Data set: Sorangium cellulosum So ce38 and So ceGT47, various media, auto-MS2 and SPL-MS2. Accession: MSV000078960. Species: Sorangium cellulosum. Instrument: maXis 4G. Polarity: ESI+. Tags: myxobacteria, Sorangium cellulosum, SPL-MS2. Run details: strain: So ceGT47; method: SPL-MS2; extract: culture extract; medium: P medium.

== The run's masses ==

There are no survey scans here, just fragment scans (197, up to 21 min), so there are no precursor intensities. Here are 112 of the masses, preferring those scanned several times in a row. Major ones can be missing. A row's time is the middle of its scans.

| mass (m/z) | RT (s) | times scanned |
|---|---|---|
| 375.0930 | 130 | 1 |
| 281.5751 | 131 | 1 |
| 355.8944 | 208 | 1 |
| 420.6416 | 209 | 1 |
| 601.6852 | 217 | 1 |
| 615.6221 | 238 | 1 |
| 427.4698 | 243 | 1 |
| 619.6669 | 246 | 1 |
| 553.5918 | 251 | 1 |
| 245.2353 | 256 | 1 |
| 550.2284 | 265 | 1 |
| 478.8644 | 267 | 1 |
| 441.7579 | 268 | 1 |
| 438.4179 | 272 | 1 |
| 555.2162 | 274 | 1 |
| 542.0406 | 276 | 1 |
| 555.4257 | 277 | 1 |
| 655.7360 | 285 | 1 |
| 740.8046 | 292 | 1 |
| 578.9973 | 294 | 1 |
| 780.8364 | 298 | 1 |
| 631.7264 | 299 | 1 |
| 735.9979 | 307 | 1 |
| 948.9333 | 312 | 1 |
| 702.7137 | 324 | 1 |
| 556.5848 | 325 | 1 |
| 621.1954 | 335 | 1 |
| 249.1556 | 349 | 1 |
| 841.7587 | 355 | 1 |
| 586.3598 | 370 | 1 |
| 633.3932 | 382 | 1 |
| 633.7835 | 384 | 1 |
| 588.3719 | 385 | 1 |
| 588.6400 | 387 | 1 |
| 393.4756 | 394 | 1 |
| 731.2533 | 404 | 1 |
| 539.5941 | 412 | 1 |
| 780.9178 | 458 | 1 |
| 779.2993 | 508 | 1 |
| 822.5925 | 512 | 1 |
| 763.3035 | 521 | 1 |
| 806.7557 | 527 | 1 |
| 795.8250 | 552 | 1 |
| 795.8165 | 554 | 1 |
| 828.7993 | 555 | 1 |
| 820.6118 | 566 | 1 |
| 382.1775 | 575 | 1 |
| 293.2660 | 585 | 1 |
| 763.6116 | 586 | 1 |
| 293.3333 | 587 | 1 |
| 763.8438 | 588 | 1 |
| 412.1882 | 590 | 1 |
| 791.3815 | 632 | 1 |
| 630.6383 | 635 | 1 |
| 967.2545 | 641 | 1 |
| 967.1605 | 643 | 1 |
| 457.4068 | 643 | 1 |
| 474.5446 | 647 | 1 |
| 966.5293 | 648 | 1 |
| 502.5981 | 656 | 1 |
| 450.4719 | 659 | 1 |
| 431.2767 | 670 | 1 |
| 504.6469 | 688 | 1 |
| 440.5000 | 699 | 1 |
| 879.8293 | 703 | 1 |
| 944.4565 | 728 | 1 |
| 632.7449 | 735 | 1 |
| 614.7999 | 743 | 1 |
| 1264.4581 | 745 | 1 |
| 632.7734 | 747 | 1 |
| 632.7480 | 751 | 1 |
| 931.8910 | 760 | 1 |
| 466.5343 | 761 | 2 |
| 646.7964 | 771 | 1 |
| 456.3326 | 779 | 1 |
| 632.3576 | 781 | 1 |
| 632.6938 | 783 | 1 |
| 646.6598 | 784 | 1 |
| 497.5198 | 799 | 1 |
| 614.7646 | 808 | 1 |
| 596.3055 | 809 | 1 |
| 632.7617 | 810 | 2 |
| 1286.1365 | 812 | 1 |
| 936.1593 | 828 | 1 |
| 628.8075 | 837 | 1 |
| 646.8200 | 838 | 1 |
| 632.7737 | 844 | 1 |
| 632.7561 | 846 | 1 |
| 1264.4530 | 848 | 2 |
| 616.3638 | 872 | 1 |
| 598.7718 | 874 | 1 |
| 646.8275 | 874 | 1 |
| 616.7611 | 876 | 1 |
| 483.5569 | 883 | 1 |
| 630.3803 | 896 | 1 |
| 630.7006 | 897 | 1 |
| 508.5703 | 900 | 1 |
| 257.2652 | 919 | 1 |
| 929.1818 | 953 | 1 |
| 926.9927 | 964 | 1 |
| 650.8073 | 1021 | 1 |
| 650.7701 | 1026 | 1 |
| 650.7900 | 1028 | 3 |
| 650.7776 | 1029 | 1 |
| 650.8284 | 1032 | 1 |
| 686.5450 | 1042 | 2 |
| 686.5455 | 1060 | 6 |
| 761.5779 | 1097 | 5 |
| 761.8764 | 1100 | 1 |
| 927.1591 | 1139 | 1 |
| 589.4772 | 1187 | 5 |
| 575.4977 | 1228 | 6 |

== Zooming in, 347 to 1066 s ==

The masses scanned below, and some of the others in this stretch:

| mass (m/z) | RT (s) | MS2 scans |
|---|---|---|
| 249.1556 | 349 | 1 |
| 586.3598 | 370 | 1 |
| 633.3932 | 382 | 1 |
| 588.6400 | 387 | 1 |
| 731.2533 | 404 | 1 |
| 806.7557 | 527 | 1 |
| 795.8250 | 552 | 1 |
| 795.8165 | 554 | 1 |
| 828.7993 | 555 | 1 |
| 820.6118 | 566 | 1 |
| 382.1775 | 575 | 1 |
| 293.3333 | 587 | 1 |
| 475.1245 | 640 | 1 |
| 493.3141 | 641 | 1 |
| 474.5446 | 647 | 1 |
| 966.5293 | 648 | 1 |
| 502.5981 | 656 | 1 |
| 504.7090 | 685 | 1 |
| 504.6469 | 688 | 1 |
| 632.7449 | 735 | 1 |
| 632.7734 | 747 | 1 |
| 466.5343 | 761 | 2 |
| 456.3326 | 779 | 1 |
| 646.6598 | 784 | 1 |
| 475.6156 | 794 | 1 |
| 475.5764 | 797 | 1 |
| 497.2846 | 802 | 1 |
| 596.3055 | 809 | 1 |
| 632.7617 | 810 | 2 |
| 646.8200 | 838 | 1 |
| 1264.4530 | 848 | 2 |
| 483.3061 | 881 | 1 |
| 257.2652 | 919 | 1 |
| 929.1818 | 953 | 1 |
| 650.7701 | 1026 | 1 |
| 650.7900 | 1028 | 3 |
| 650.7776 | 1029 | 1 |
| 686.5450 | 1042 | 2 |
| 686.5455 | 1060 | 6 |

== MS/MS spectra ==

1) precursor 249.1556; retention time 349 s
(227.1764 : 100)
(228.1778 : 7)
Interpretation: Ion formula probably C12H22N2NaO2+. This ion alone may not settle the call. Some main peaks are unassigned, so the spectrum may be mixed.

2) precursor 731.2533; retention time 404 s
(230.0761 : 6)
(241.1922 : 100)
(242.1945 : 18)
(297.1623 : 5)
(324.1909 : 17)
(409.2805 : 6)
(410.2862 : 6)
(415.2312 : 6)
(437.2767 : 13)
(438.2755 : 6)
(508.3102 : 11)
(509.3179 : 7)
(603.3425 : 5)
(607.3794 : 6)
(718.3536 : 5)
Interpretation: Unknown.

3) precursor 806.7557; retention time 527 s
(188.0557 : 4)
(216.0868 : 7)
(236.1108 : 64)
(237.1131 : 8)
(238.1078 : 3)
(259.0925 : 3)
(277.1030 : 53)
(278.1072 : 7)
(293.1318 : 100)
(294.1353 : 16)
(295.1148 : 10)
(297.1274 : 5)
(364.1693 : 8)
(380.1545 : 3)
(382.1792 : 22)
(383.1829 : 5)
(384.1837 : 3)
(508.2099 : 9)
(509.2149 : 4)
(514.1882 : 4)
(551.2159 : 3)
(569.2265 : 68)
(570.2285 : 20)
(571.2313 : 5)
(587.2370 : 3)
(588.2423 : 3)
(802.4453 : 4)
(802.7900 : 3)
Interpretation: Ion formula probably C51H100NO5+.

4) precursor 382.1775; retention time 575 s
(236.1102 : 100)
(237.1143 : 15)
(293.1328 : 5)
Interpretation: Likely Lipothiazole B, CCCCCCCc1nc(C=CC(=O)NCC(=O)NC(C)C(=O)O)cs1 or a close isomer (C18H27N3O4S, [M+H]+). Class: Carboxylic acids and derivatives.
Structure candidates for C18H27N3O4S [M+H]+, most likely first: Lipothiazole B, CCCCCCCc1nc(C=CC(=O)NCC(=O)NC(C)C(=O)O)cs1 0.22; something else 0.78
Peak assignments: 236.1102 C13H18NOS+; 293.1328 C15H21N2O2S+

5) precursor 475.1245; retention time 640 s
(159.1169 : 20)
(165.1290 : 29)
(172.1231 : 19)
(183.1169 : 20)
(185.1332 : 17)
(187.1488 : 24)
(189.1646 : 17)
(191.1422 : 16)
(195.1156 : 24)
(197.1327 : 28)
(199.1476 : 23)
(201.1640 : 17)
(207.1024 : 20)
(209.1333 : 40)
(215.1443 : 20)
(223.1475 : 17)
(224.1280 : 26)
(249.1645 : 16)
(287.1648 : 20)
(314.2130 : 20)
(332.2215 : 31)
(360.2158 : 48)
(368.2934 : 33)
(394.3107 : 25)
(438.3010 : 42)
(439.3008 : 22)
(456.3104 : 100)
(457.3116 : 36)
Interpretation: Low-mass fragments fit 159.1169 C12H15+.

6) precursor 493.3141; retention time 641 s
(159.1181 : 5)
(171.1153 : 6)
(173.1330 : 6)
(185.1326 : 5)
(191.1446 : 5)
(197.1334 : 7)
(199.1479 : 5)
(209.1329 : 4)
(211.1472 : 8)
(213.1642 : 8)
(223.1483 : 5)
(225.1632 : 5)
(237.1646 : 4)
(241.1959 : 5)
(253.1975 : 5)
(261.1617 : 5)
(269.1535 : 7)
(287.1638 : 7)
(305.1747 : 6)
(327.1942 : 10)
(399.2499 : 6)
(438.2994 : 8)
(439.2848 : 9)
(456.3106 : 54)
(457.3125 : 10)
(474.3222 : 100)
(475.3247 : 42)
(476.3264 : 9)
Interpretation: Ion formula probably C28H45O7+. Some main peaks are unassigned, so the spectrum may be mixed.

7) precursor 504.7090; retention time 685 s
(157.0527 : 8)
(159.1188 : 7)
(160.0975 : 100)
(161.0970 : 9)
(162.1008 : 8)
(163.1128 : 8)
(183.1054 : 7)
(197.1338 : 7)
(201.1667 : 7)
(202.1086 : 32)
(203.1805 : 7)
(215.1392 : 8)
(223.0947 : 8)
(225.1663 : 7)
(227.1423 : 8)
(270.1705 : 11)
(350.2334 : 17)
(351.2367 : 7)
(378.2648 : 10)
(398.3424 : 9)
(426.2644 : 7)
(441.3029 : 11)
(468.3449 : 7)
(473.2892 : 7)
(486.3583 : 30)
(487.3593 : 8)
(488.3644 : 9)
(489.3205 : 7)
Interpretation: Low-mass fragments fit 163.1128 C11H15O+, 160.0975 C7H14NO3+.

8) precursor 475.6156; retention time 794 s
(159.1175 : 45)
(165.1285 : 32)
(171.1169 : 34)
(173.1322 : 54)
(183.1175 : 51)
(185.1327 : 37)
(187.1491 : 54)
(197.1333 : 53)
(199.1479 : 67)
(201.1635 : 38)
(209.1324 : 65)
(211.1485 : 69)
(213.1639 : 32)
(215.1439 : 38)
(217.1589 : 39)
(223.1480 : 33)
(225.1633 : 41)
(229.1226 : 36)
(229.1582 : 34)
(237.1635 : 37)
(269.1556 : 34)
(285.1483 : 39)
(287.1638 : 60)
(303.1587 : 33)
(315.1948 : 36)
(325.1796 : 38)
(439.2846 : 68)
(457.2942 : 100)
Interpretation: Low-mass fragments fit 173.1322 C13H17+, 171.1169 C13H15+, 165.1285 C11H17O+, 159.1175 C12H15+.

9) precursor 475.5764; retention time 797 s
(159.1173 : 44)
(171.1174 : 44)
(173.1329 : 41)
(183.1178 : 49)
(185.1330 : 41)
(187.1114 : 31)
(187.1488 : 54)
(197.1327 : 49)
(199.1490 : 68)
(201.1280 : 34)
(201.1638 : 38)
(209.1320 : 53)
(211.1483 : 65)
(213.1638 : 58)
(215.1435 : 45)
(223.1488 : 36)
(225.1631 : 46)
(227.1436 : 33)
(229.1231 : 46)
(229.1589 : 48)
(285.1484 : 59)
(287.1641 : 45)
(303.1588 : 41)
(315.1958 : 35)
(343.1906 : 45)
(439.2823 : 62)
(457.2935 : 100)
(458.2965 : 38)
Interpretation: Low-mass fragments fit 173.1329 C13H17+, 171.1174 C13H15+, 159.1173 C12H15+.

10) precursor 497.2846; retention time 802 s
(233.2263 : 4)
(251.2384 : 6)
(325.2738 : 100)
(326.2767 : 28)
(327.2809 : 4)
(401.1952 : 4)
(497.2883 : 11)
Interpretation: Tentatively the lipid LPG 17:1 (C23H45O9P, [M+H]+).
Peak assignments: 233.2263 C17H29+; 251.2384 C17H31O+; 325.2738 C20H37O3+; 401.1952 C16H34O9P+; 497.2883 C23H46O9P+ precursor

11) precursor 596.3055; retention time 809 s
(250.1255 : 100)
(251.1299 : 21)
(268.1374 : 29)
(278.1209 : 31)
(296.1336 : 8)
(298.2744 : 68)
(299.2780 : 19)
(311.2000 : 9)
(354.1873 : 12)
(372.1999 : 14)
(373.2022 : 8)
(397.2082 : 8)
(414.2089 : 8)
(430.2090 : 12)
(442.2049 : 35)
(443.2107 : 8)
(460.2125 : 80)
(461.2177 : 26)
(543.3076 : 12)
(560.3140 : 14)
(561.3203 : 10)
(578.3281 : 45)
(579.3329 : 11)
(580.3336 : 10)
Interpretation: Ranked ion formulas (unconfirmed): C25H51NNaO11S+ 0.10.

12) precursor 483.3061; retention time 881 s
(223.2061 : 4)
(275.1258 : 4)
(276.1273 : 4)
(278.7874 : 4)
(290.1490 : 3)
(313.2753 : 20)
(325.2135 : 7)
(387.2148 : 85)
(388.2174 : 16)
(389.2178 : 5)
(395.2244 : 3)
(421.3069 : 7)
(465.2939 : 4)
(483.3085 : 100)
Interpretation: Ranked ion formulas (unconfirmed): C25H43N2O7+ 0.28.

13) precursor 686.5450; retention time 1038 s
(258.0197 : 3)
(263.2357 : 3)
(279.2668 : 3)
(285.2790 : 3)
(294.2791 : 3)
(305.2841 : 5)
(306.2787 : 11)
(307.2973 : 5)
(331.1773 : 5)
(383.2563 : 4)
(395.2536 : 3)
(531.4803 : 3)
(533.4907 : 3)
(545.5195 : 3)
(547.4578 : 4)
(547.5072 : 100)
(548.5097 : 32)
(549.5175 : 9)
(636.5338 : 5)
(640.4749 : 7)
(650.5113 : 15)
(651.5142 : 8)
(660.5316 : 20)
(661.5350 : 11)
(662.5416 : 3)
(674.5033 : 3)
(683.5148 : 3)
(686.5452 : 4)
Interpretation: Likely inorganic or metal-containing ion.

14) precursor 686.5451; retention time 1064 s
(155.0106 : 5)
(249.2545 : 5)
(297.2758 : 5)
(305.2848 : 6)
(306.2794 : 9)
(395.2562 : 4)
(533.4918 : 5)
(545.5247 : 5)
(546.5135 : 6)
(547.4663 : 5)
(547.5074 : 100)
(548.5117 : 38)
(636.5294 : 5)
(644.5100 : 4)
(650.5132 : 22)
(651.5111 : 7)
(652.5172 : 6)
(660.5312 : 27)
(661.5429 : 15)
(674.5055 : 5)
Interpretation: Likely inorganic or metal-containing ion.

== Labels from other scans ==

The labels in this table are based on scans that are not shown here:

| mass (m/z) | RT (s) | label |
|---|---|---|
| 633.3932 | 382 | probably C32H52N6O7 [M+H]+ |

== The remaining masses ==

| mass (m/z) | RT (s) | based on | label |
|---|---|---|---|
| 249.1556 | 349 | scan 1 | tentatively C12H22N2NaO2+ (the spectrum may be mixed) |
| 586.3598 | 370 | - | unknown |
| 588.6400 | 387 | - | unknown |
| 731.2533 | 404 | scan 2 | unknown |
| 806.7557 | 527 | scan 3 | tentatively C51H100NO5+ |
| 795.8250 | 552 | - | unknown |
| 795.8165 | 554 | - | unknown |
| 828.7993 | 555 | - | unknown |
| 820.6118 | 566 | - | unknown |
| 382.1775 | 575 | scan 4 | likely Lipothiazole B or an isomer, C18H27N3O4S [M+H]+ |
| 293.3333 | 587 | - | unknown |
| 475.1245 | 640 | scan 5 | unknown |
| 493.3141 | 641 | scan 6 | tentatively C28H45O7+ (the spectrum may be mixed) |
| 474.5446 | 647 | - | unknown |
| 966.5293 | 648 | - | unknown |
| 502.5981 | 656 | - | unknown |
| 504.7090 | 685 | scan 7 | unknown |
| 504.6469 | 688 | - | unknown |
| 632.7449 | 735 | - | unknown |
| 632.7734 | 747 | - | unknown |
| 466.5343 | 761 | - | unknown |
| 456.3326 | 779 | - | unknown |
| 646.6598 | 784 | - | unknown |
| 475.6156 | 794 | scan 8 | unknown |
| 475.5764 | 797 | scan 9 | unknown |
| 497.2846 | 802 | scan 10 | tentatively LPG 17:1, C23H45O9P [M+H]+ |
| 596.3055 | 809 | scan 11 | unknown |
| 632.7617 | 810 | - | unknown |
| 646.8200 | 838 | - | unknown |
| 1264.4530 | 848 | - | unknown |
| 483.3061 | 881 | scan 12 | unknown |
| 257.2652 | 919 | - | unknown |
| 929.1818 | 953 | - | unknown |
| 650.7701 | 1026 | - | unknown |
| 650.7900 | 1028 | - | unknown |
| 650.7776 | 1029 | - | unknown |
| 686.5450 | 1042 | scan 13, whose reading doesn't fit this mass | unknown |
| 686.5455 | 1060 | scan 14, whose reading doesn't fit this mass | unknown |